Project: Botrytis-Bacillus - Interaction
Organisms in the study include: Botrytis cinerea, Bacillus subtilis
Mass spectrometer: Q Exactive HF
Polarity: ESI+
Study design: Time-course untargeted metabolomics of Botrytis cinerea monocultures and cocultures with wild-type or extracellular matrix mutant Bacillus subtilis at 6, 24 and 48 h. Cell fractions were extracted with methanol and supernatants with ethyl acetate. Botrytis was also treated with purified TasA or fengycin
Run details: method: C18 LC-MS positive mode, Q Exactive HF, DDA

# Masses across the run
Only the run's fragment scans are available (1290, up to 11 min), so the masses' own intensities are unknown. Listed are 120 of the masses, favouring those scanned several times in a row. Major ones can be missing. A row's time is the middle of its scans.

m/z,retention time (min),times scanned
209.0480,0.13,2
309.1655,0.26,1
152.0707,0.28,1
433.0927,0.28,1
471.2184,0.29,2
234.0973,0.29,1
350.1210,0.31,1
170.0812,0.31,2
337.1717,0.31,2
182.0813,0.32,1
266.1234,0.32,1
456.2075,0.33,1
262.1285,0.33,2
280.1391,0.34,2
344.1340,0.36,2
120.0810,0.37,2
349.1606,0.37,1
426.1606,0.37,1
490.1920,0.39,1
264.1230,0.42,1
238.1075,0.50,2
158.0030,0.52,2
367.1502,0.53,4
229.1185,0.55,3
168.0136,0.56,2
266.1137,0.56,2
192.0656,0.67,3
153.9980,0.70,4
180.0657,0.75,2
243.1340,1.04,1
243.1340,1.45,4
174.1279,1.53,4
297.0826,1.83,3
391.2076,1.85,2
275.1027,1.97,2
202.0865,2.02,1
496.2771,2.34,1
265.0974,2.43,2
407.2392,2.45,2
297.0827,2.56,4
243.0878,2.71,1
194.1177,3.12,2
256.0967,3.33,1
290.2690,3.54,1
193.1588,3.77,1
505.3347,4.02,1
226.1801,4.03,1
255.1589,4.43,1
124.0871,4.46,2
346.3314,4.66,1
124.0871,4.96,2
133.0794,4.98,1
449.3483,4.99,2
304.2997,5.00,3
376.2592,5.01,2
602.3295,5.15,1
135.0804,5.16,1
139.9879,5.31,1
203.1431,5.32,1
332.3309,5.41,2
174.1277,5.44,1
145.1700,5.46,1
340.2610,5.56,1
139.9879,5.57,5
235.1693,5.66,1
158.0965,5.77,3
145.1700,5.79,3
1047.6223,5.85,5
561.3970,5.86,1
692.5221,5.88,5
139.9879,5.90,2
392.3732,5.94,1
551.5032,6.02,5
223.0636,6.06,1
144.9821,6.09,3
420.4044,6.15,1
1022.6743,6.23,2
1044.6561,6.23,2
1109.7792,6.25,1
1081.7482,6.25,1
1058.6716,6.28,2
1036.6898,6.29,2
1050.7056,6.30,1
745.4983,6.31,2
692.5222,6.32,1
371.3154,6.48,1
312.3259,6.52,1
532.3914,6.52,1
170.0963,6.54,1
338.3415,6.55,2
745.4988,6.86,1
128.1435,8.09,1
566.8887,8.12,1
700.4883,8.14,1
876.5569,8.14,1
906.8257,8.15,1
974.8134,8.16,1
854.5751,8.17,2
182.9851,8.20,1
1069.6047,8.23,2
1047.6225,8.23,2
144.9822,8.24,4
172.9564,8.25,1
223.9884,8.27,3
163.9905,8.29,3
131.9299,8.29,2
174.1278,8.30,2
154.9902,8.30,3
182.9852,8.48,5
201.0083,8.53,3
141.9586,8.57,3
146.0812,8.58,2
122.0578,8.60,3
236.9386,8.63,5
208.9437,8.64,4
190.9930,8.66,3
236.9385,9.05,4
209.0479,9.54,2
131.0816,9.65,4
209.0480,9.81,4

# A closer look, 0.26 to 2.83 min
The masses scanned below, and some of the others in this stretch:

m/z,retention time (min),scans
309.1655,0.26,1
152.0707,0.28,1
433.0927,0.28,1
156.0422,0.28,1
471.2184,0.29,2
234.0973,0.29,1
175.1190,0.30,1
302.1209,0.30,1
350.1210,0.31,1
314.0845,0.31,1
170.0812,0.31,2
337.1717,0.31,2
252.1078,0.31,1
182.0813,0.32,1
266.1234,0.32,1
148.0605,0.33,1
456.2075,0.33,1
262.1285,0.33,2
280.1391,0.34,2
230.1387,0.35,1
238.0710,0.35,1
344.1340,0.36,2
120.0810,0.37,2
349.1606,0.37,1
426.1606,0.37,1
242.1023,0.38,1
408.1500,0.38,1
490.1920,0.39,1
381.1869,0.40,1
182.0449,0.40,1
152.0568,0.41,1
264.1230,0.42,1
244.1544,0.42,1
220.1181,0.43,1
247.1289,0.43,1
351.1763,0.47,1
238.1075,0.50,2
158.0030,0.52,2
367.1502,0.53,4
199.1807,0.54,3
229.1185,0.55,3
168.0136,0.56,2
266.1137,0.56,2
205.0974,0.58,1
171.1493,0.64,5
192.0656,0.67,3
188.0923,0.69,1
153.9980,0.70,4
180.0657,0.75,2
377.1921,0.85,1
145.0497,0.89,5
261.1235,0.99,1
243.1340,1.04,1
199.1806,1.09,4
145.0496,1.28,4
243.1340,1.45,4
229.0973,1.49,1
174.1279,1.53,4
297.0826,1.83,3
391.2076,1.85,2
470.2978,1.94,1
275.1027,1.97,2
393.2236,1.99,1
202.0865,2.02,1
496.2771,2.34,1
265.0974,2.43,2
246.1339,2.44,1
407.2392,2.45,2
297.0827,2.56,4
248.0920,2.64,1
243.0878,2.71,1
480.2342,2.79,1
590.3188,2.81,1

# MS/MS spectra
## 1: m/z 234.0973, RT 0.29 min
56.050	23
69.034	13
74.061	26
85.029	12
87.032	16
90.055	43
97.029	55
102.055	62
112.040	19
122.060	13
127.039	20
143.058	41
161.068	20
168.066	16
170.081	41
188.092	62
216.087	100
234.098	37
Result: Ion formula C9H16NO6+; adduct and structure open. Likely class: Carboxylic acids and derivatives.
Assigned peaks:
56.050 C3H6N+
69.034 C4H5O+
74.061 C3H8NO+
85.029 C4H5O2+
90.055 C3H8NO2+
97.029 C5H5O2+
102.055 C4H8NO2+
112.040 C5H6NO2+
122.060 C7H8NO+
127.039 C6H7O3+
168.066 C8H10NO3+
170.081 C8H12NO3+ (CH2O2 + H2O lost)
188.092 C8H14NO4+ (CH2O2 lost)
216.087 C9H14NO5+ (H2O lost)
234.098 C9H16NO6+ precursor

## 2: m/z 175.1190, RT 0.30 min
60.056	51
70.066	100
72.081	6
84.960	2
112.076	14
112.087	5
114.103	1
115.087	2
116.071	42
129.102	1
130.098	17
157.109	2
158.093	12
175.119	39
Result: Neutral formula C6H14N4O2 ([M+H]+); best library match Arginine, SMILES N=C(N)NCCCC(N)C(=O)O. Belongs to Organic acids and derivatives / Carboxylic acids and derivatives.
Assigned peaks:
70.066 C4H8N+
72.081 C4H10N+
112.087 C5H10N3+ (CH5NO2 lost)
115.087 C5H11N2O+ (CH4N2O lost)
116.071 C5H10NO2+ (CH5N3 lost)
130.098 C5H12N3O+ (CH3NO lost)
158.093 C6H12N3O2+ (NH3 lost)
175.119 C6H15N4O2+ precursor

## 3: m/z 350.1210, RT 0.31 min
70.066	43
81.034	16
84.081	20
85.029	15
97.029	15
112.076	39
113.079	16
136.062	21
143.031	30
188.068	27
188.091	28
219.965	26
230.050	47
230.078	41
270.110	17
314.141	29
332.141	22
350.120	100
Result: Best ion formula, uncertain: C15H21NNaO7+. This scan alone may not settle the call.
Assigned peaks:
70.066 C4H8N+
81.034 C5H5O+
84.081 C5H10N+
85.029 C4H5O2+
97.029 C5H5O2+
112.076 C6H10NO+
143.031 C4H8NaO4+
188.068 C9H11NNaO2+
188.091 C8H14NO4+
230.078 C11H13NNaO3+
270.110 C14H17NNaO3+ (CH4O4 lost)
350.120 C15H21NNaO7+ precursor

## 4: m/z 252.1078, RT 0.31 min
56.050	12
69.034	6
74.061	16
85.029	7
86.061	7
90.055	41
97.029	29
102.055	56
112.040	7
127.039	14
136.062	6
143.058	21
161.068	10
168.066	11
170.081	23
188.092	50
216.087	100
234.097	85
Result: Likely formula C9H17NO7 ([M+H]+, ion C9H18NO7+). Likely class: Carboxylic acids and derivatives.
Assigned peaks:
56.050 C3H6N+
69.034 C4H5O+
74.061 C3H8NO+
85.029 C4H5O2+
86.061 C4H8NO+
90.055 C3H8NO2+
97.029 C5H5O2+
102.055 C4H8NO2+
112.040 C5H6NO2+
127.039 C6H7O3+
168.066 C8H10NO3+
170.081 C8H12NO3+
188.092 C8H14NO4+ (CH2O2 + H2O lost)
216.087 C9H14NO5+ (2 H2O lost)
234.097 C9H16NO6+ (H2O lost)
Structure candidates for C9H17NO7 [M+H]+, most likely first:
N-(1-Deoxy-1-fructosyl)alanine, CC(NCC1(O)OC(CO)C(O)C1O)C(=O)O: 0.17
N-(1-deoxy-fructopyranos-1-yl)-alanine betaine, CC(NCC1(O)OCC(O)C(O)C1O)C(=O)O: 0.11
CC(NCC(=O)C(O)C(O)C(O)CO)C(=O)O: 0.06
CC(NC(C=O)C(O)C(O)C(O)CO)C(=O)O: 0.04
CC(NC1(CO)OCC(O)C(O)C1O)C(=O)O: 0.04
other: 0.58

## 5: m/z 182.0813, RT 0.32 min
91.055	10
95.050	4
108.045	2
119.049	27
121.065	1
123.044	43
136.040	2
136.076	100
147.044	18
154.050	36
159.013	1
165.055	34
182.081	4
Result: [M+H]+ of Tyrosine (C9H11NO3); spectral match. NC(Cc1ccc(O)cc1)C(=O)O. Compound class: Organic acids and derivatives / Carboxylic acids and derivatives.
Assigned peaks:
91.055 C7H7+ (C2H5NO3 lost)
95.050 C6H7O+ (C3H5NO2 lost)
119.049 C8H7O+ (CH5NO2 lost)
123.044 C7H7O2+ (C2H5NO lost)
136.076 C8H10NO+ (CH2O2 lost)
147.044 C9H7O2+ (H2O + NH3 lost)
165.055 C9H9O3+ (NH3 lost)
182.081 C9H12NO3+ precursor

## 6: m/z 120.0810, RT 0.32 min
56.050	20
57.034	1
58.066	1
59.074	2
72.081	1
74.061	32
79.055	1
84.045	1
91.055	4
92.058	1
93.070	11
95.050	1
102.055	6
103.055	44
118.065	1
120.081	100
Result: Ion formula C8H10N+; adduct and structure open.
Assigned peaks:
56.050 C3H6N+ (C5H4 lost)
91.055 C7H7+ (CH3N lost)
93.070 C7H9+ (HCN lost)
103.055 C8H7+ (NH3 lost)
120.081 C8H10N+ precursor

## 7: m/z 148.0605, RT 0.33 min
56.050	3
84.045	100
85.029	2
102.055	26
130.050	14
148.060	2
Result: Putatively glutamic acid (C5H9NO4, [M+H]+): O=C(O)C(N)CCC(=O)O. Class: Carboxylic acids and derivatives.
Assigned peaks:
56.050 C3H6N+ (C2H4O4 lost)
84.045 C4H6NO+ (CH2O2 + H2O lost)
85.029 C4H5O2+ (CH5NO2 lost)
102.055 C4H8NO2+ (CH2O2 lost)
130.050 C5H8NO3+ (H2O lost)
148.060 C5H10NO4+ precursor

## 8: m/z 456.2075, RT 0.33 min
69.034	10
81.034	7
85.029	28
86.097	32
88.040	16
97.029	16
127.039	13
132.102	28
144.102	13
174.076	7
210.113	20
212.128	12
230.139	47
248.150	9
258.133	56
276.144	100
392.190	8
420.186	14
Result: Likely formula C18H33NO12 ([M+H]+, ion C18H34NO12+).
Assigned peaks:
69.034 C4H5O+
81.034 C5H5O+
85.029 C4H5O2+
86.097 C5H12N+
88.040 C3H6NO2+
97.029 C5H5O2+
127.039 C6H7O3+
132.102 C6H14NO2+
144.102 C7H14NO2+
174.076 C7H12NO4+
210.113 C11H16NO3+
212.128 C11H18NO3+
230.139 C11H20NO4+
248.150 C11H22NO5+
258.133 C12H20NO5+
276.144 C12H22NO6+
420.186 C18H30NO10+ (2 H2O lost)

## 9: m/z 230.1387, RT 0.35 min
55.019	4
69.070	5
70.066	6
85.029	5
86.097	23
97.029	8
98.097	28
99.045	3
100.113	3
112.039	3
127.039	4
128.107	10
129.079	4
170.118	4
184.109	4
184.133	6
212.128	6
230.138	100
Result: Ion formula C11H20NO4+; adduct and structure open.
Assigned peaks:
55.019 C3H3O+
69.070 C5H9+
70.066 C4H8N+
85.029 C4H5O2+
86.097 C5H12N+
97.029 C5H5O2+
98.097 C6H12N+
99.045 C5H7O2+
100.113 C6H14N+
112.039 C5H6NO2+
127.039 C6H7O3+
128.107 C7H14NO+
170.118 C9H16NO2+ (C2H4O2 lost)
184.133 C10H18NO2+ (CH2O2 lost)
212.128 C11H18NO3+ (H2O lost)
230.138 C11H20NO4+ precursor

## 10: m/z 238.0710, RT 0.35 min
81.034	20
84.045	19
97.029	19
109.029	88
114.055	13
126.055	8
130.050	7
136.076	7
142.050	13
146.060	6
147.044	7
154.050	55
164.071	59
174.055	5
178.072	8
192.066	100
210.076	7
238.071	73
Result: Likely formula C11H11NO5 ([M+H]+, ion C11H12NO5+). Likely class: Carboxylic acids and derivatives.
Assigned peaks:
81.034 C5H5O+
84.045 C4H6NO+
97.029 C5H5O2+
109.029 C6H5O2+
114.055 C5H8NO2+
126.055 C6H8NO2+
130.050 C5H8NO3+
136.076 C8H10NO+
142.050 C6H8NO3+ (C5H4O2 lost)
146.060 C9H8NO+ (C2H4O4 lost)
147.044 C9H7O2+ (C2H5NO3 lost)
154.050 C7H8NO3+ (C4H4O2 lost)
164.071 C9H10NO2+ (C2H2O3 lost)
174.055 C10H8NO2+ (CH2O2 + H2O lost)
192.066 C10H10NO3+ (CH2O2 lost)
210.076 C10H12NO4+ (CO lost)
238.071 C11H12NO5+ precursor
Structure candidates for C11H11NO5 [M+H]+, most likely first:
O=C(CN1C(=O)CCC1C(=O)O)c1ccco1: 0.38
other: 0.62

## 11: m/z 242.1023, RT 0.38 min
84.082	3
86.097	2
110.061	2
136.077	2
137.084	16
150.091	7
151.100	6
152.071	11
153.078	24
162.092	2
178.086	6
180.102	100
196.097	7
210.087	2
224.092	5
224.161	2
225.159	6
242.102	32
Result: Likely formula C11H15NO5 ([M+H]+, ion C11H16NO5+).
Assigned peaks:
137.084 C8H11NO+•
150.091 C9H12NO+ (C2H4O4 lost)
152.071 C8H10NO2+ (C3H6O3 lost)
153.078 C8H11NO2+•
178.086 C10H12NO2+ (CH2O2 + H2O lost)
180.102 C10H14NO2+ (CH2O3 lost)
196.097 C10H14NO3+ (CH2O2 lost)
224.092 C11H14NO4+ (H2O lost)
242.102 C11H16NO5+ precursor
Structure candidates for C11H15NO5 [M+H]+, most likely first:
Cc1ncc(COC(=O)C(C)O)c(CO)c1O: 0.10
COc1ncc(C(O)C(O)CC(=O)O)cc1C: 0.04
Cc1ncc(CC(C)(O)C(=O)O)c(CO)c1O (in silico): 0.04
other: 0.82

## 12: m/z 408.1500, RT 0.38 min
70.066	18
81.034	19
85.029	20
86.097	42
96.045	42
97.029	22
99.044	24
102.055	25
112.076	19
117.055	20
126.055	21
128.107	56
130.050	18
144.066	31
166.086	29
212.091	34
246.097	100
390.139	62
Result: Best ion formula, uncertain: C16H26NO11+.
Assigned peaks:
70.066 C4H8N+
81.034 C5H5O+
85.029 C4H5O2+
86.097 C5H12N+
96.045 C5H6NO+
97.029 C5H5O2+
99.044 C5H7O2+
102.055 C4H8NO2+
112.076 C6H10NO+
117.055 C5H9O3+
126.055 C6H8NO2+
128.107 C7H14NO+
130.050 C5H8NO3+
144.066 C6H10NO3+
166.086 C9H12NO2+
246.097 C10H16NO6+

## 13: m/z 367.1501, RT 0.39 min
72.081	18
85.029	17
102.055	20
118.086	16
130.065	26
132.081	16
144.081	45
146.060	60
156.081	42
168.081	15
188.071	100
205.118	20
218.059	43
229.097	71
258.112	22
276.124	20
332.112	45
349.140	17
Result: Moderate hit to 1-beta-D-Glucopyranosyl-L-tryptophan, NC(Cc1cn(C2OC(CO)C(O)C(O)C2O)c2ccccc12)C(=O)O; C17H22N2O7 as [M+H]+. The formula is firmer than the structure. Compound class: Nucleosides, nucleotides, and analogues > Nucleoside and nucleotide analogues.
Assigned peaks:
85.029 C4H5O2+
130.065 C9H8N+
132.081 C9H10N+
144.081 C10H10N+
146.060 C9H8NO+
156.081 C11H10N+
168.081 C12H10N+
188.071 C11H10NO2+
218.059 C12H10O4+•
229.097 C13H13N2O2+
258.112 C15H16NO3+
276.124 C15H18NO4+ (C2H5NO3 lost)

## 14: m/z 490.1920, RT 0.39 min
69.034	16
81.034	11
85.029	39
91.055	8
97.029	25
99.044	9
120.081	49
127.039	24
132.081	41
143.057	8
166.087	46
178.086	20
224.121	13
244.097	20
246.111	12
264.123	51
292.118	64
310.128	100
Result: Ion formula C21H32NO12+; adduct and structure open. Likely class: Carboxylic acids and derivatives.
Assigned peaks:
69.034 C4H5O+
81.034 C5H5O+
85.029 C4H5O2+
91.055 C7H7+
97.029 C5H5O2+
99.044 C5H7O2+
120.081 C8H10N+
127.039 C6H7O3+
132.081 C9H10N+
166.087 C9H12NO2+
178.086 C10H12NO2+
244.097 C14H14NO3+
264.123 C14H18NO4+
292.118 C15H18NO5+
310.128 C15H20NO6+

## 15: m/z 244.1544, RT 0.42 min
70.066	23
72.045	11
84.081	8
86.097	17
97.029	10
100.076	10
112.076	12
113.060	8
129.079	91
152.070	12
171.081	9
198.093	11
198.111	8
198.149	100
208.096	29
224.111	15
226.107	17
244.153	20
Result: Ion formula C12H22NO4+; adduct and structure open.
Assigned peaks:
70.066 C4H8N+
72.045 C3H6NO+
84.081 C5H10N+
86.097 C5H12N+
97.029 C5H5O2+
100.076 C5H10NO+
112.076 C6H10NO+
113.060 C6H9O2+
198.149 C11H20NO2+ (CH2O2 lost)
244.153 C12H22NO4+ precursor

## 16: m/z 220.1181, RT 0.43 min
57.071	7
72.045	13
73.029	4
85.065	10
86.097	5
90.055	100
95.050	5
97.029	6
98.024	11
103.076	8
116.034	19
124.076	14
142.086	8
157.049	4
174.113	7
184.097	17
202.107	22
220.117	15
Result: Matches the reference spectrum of pantothenic acid. Formula C9H17NO5, ion [M+H]+, structure CC(C)(CO)C(O)C(=O)NCCC(=O)O. No standard was run, so an isomer is possible. Class: Organic oxygen compounds / Organooxygen compounds.
Assigned peaks:
57.071 C4H9+
72.045 C3H6NO+
73.029 C3H5O2+
85.065 C5H9O+
86.097 C5H12N+
90.055 C3H8NO2+
95.050 C6H7O+
98.024 C4H4NO2+
103.076 C5H11O2+
116.034 C4H6NO3+
124.076 C7H10NO+
142.086 C7H12NO2+ (C2H6O3 lost)
174.113 C8H16NO3+ (CH2O2 lost)
184.097 C9H14NO3+ (2 H2O lost)
202.107 C9H16NO4+ (H2O lost)
220.117 C9H18NO5+ precursor

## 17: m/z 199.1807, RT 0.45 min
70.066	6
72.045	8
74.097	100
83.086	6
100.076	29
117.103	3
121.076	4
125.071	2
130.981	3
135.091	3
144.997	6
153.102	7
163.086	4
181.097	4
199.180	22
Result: Likely formula C11H22N2O ([M+H]+, ion C11H23N2O+). Likely class: Organic carbonic acids and derivatives.
Assigned peaks:
70.066 C4H8N+
72.045 C3H6NO+
74.097 C4H12N+
83.086 C6H11+
100.076 C5H10NO+ (C6H13N lost)
199.180 C11H23N2O+ precursor
Structure candidates for C11H22N2O [M+H]+, most likely first:
3-cyclohexyl-1,1-diethylurea, CCN(CC)C(=O)NC1CCCCC1: 0.20
other: 0.80

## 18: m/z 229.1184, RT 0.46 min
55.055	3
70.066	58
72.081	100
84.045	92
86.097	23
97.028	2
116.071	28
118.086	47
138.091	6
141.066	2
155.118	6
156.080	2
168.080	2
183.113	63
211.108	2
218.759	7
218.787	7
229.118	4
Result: Ion formula C10H17N2O4+; adduct and structure open. Likely class: Carboxylic acids and derivatives.
Assigned peaks:
70.066 C4H8N+
72.081 C4H10N+
84.045 C4H6NO+
86.097 C5H12N+
116.071 C5H10NO2+
118.086 C5H12NO2+
138.091 C8H12NO+ (C2H5NO3 lost)
155.118 C8H15N2O+ (C2H2O3 lost)
183.113 C9H15N2O2+ (CH2O2 lost)
229.118 C10H17N2O4+ precursor
Structure candidates for C10H16N2O4 [M+H]+, most likely first:
Pyroglutamylvaline, CC(C)C(NC(=O)C1CCC(=O)N1)C(=O)O: 0.29
3-(3,6-dioxo-5-propan-2-ylpiperazin-2-yl)propanoic acid, CC(C)C1NC(=O)C(CCC(=O)O)NC1=O: 0.07
other: 0.64

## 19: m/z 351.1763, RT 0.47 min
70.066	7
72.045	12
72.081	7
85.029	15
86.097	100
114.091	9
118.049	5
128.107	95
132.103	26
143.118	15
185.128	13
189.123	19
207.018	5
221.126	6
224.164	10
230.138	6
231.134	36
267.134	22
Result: Likely formula C14H26N2O8 ([M+H]+, ion C14H27N2O8+). Likely class: Carboxylic acids and derivatives.
Assigned peaks:
70.066 C4H8N+
72.045 C3H6NO+
72.081 C4H10N+
85.029 C4H5O2+
86.097 C5H12N+
114.091 C6H12NO+
118.049 C4H8NO3+
128.107 C7H14NO+
132.103 C6H14NO2+
143.118 C7H15N2O+
189.123 C8H17N2O3+
231.134 C10H19N2O4+
267.134 C13H19N2O4+

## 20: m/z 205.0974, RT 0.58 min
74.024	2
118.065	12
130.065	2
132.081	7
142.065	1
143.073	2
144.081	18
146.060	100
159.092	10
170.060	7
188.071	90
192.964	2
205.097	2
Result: [M+H]+, C11H12N2O2, NC(Cc1c[nH]c2ccccc12)C(=O)O, Tryptophan [level 2] Ambiguous: O=C(O)CNCc1c[nH]c2ccccc12 fits too. Compound class: Indoles and derivatives.
Assigned peaks:
74.024 C2H4NO2+
118.065 C8H8N+ (C3H5NO2 lost)
130.065 C9H8N+ (C2H5NO2 lost)
132.081 C9H10N+ (C2H3NO2 lost)
142.065 C10H8N+ (CH5NO2 lost)
144.081 C10H10N+ (CH3NO2 lost)
146.060 C9H8NO+ (C2H5NO lost)
159.092 C10H11N2+ (CH2O2 lost)
170.060 C11H8NO+ (H2O + NH3 lost)
188.071 C11H10NO2+ (NH3 lost)
205.097 C11H13N2O2+ precursor

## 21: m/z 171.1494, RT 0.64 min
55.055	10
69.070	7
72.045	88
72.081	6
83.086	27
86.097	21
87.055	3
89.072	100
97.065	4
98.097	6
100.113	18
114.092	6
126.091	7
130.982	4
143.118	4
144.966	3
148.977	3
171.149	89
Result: Likely formula C9H18N2O ([M+H]+, ion C9H19N2O+).
Assigned peaks:
55.055 C4H7+
69.070 C5H9+
72.045 C3H6NO+ (C6H13N lost)
72.081 C4H10N+ (C5H9NO lost)
83.086 C6H11+ (C3H8N2O lost)
86.097 C5H12N+ (C4H7NO lost)
89.072 C3H9N2O+ (C6H10 lost)
97.065 C6H9O+ (C3H10N2 lost)
98.097 C6H12N+ (C3H7NO lost)
100.113 C6H14N+ (C3H5NO lost)
114.092 C6H12NO+ (C3H7N lost)
126.091 C7H12NO+ (C2H7N lost)
171.149 C9H19N2O+ precursor
Structure candidates for C9H18N2O [M+H]+, most likely first:
3-Cyclohexyl-1,1-dimethylurea, CN(C)C(=O)NC1CCCCC1: 0.38
other: 0.62

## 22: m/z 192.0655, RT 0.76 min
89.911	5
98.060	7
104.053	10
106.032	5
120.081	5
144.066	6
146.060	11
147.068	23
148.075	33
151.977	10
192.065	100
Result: Likely formula C10H9NO3 ([M+H]+, ion C10H10NO3+).
Assigned peaks:
120.081 C8H10N+ (C2O3 lost)
146.060 C9H8NO+ (CH2O2 lost)
147.068 C9H9NO+•
148.075 C9H10NO+ (CO2 lost)
192.065 C10H10NO3+ precursor

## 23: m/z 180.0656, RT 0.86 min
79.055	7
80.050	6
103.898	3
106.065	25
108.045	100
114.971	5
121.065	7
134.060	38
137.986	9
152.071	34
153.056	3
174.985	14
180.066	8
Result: Ion formula C9H10NO3+; adduct and structure open.
Assigned peaks:
79.055 C6H7+
80.050 C5H6N+
106.065 C7H8N+ (C2H2O3 lost)
108.045 C6H6NO+ (C3H4O2 lost)
121.065 C8H9O+ (CHNO2 lost)
134.060 C8H8NO+ (CH2O2 lost)
152.071 C8H10NO2+ (CO lost)
180.066 C9H10NO3+ precursor
Structure candidates, most likely first:
2-[2-formyl-5-(hydroxymethyl)pyrrol-1-yl]propanoic acid, CC(C(=O)O)n1c(C=O)ccc1CO as [M+H-H2O]+ (in silico): 0.17
CC1C(=O)OCc2ccc(C=O)n21 as [M+H]+: 0.04
other: 0.79

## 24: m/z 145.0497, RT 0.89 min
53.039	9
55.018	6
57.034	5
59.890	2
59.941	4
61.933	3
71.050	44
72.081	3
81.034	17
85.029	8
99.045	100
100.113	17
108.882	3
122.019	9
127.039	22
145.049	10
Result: Ion formula C6H9O4+; adduct and structure open. Possibly formed in the source.
Assigned peaks:
53.039 C4H5+ (C2H4O4 lost)
55.018 C3H3O+ (C3H6O3 lost)
57.034 C3H5O+ (C3H4O3 lost)
71.050 C4H7O+ (C2H2O3 lost)
81.034 C5H5O+ (CH2O2 + H2O lost)
85.029 C4H5O2+ (C2H4O2 lost)
99.045 C5H7O2+ (CH2O2 lost)
127.039 C6H7O3+ (H2O lost)
145.049 C6H9O4+ precursor

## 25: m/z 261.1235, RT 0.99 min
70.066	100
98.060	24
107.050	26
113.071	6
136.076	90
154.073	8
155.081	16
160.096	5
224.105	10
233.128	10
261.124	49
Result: Level 2: cyclo(tyrosyl-prolyl) | C14H16N2O3 | [M+H]+ | O=C1C(Cc2ccc(O)cc2)N=C(O)C2CCCN12. Compound class: Organic acids and derivatives / Carboxylic acids and derivatives.
Assigned peaks:
70.066 C4H8N+ pyrrolinium (proline/pyrrolidine immonium)
98.060 C5H8NO+
107.050 C7H7O+ hydroxybenzyl
113.071 C5H9N2O+
136.076 C8H10NO+ tyrosine immonium
155.081 C7H11N2O2+
233.128 C13H17N2O2+ (CO lost)
261.124 C14H17N2O3+ precursor

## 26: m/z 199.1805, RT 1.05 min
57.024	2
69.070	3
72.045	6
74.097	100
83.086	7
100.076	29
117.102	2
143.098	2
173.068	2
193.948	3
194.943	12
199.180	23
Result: Likely formula C11H22N2O ([M+H]+, ion C11H23N2O+). Likely class: Organic carbonic acids and derivatives.
Assigned peaks:
72.045 C3H6NO+
74.097 C4H12N+
83.086 C6H11+
100.076 C5H10NO+ (C6H13N lost)
199.180 C11H23N2O+ precursor
Structure candidates for C11H22N2O [M+H]+, most likely first:
3-cyclohexyl-1,1-diethylurea, CCN(CC)C(=O)NC1CCCCC1: 0.20
other: 0.80

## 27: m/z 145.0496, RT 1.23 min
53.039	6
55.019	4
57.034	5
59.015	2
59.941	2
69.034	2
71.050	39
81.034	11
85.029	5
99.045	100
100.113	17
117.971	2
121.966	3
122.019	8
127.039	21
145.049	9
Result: Ion formula C6H9O4+; adduct and structure open. Possibly formed in the source.
Assigned peaks:
53.039 C4H5+ (C2H4O4 lost)
55.019 C3H3O+ (C3H6O3 lost)
57.034 C3H5O+ (C3H4O3 lost)
71.050 C4H7O+ (C2H2O3 lost)
81.034 C5H5O+ (CH2O2 + H2O lost)
85.029 C4H5O2+ (C2H4O2 lost)
99.045 C5H7O2+ (CH2O2 lost)
127.039 C6H7O3+ (H2O lost)
145.049 C6H9O4+ precursor

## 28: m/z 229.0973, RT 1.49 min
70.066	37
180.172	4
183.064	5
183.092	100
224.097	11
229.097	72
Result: Likely formula C13H12N2O2 ([M+H]+, ion C13H13N2O2+).
Assigned peaks:
70.066 C4H8N+
183.092 C12H11N2+ (CH2O2 lost)
229.097 C13H13N2O2+ precursor

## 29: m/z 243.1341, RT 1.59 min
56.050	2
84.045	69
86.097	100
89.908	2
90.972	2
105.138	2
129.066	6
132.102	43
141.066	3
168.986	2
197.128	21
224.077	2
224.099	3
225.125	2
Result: Ion formula C11H19N2O4+; adduct and structure open. Likely class: Carboxylic acids and derivatives.
Assigned peaks:
84.045 C4H6NO+
86.097 C5H12N+
129.066 C5H9N2O2+
132.102 C6H14NO2+
197.128 C10H17N2O2+ (CH2O2 lost)

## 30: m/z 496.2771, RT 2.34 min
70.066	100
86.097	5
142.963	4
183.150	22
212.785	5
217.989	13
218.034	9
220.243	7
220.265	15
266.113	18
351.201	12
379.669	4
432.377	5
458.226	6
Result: Likely formula C23H37N5O7 ([M+H]+, ion C23H38N5O7+). Likely class: Polypeptides.
Assigned peaks:
70.066 C4H8N+
86.097 C5H12N+
183.150 C10H19N2O+
266.113 C12H16N3O4+
Structure candidates for C23H37N5O7 [M+H]+, most likely first:
CCC(C)C(NC(=O)C1CCCN1C(=O)CNC(=O)C1CCC(=O)N1)C(=O)NC(C(=O)O)C(C)C (in silico): 0.08
CC(C)CC(NC(=O)C1CCCN1C(=O)CNC(=O)C1CCC(=O)N1)C(=O)NC(C(=O)O)C(C)C (in silico): 0.06
other: 0.86

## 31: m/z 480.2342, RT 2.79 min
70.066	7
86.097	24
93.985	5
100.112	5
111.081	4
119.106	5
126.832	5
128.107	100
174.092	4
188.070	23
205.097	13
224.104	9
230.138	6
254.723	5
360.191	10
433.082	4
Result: Fragments with one fitting formula: 128.107 C7H14NO+, 86.097 C5H12N+, 70.066 C4H8N+. Formula: undetermined. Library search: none.

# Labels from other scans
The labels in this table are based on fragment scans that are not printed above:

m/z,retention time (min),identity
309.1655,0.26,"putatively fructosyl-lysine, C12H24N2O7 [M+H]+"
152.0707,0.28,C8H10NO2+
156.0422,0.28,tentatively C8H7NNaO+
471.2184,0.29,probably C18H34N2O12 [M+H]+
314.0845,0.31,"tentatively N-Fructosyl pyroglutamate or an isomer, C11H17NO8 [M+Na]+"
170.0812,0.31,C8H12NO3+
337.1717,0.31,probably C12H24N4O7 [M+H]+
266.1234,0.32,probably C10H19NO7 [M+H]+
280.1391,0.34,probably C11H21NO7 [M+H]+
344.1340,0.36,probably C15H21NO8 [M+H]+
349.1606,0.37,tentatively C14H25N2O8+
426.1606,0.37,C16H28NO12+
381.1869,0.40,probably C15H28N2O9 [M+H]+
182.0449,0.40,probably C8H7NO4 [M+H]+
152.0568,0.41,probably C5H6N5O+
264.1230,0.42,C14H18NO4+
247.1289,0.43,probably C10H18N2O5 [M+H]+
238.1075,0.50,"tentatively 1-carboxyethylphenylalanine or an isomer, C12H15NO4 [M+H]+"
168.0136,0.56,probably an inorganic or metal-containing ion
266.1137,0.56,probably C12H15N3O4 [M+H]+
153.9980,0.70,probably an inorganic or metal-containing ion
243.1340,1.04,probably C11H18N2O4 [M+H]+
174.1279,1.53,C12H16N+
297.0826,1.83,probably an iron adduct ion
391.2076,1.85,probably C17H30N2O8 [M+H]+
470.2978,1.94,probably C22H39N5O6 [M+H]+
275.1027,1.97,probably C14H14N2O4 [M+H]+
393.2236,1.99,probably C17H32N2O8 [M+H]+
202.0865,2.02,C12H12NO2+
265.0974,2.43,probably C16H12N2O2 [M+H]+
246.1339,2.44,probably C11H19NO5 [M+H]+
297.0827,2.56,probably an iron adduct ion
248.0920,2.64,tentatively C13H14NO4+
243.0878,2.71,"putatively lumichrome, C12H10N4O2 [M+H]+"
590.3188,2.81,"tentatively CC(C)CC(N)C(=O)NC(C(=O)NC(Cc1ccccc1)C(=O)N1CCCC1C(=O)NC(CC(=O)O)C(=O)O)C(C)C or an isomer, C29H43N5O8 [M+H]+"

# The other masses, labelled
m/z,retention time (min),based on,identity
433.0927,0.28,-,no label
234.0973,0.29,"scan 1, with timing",probably [M+H-H2O]+ of the molecule that gives 252.1078 (C9H17NO7)
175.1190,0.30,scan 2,"putatively Arginine, C6H14N4O2 [M+H]+"
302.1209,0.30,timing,probably [M+Na]+ of the molecule that gives 280.1391 (C11H21NO7)
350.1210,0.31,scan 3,tentatively C15H21NNaO7+
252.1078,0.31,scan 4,probably C9H17NO7 [M+H]+
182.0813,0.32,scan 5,"putatively Tyrosine, C9H11NO3 [M+H]+"
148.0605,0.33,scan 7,"putatively glutamic acid, C5H9NO4 [M+H]+"
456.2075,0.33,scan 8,probably C18H33NO12 [M+H]+
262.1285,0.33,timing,probably [M+H-H2O]+ of the molecule that gives 280.1391 (C11H21NO7)
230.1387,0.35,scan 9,C11H20NO4+
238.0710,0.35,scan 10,probably C11H11NO5 [M+H]+
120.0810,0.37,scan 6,C8H10N+
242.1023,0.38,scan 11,probably C11H15NO5 [M+H]+
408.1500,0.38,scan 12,tentatively C16H26NO11+
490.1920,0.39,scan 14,C21H32NO12+
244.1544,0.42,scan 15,C12H22NO4+
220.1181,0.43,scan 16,"putatively pantothenic acid, C9H17NO5 [M+H]+"
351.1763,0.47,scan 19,probably C14H26N2O8 [M+H]+
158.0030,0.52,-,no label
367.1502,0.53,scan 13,"tentatively 1-beta-D-Glucopyranosyl-L-tryptophan or an isomer, C17H22N2O7 [M+H]+"
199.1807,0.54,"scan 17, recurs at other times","probably C11H22N2O [M+H]+ (perhaps background, or a peak's tail)"
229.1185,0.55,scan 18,C10H17N2O4+
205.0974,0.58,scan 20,"putatively Tryptophan or an isomer, C11H12N2O2 [M+H]+"
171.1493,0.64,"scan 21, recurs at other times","probably C9H18N2O [M+H]+ (perhaps background, or a peak's tail)"
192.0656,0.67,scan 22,probably C10H9NO3 [M+H]+
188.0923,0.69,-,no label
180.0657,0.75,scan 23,C9H10NO3+
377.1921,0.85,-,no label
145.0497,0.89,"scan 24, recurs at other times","C6H9O4+ (perhaps background, or a peak's tail)"
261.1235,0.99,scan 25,"putatively cyclo(tyrosyl-prolyl), C14H16N2O3 [M+H]+"
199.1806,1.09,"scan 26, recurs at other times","probably C11H22N2O [M+H]+ (perhaps background, or a peak's tail)"
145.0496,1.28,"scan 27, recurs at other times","C6H9O4+ (perhaps background, or a peak's tail)"
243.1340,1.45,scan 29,C11H19N2O4+
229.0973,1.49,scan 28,probably C13H12N2O2 [M+H]+
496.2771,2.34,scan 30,probably C23H37N5O7 [M+H]+
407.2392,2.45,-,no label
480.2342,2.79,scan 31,no label

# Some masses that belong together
- At 0.31 min, 2 masses probably come from one molecule, C9H17NO7: 252.1078 [M+H]+ and 234.0973 [M+H-H2O]+.
- At 0.34 min, 3 masses probably come from one molecule, C11H21NO7: 280.1391 [M+H]+, 302.1209 [M+Na]+ and 262.1285 [M+H-H2O]+.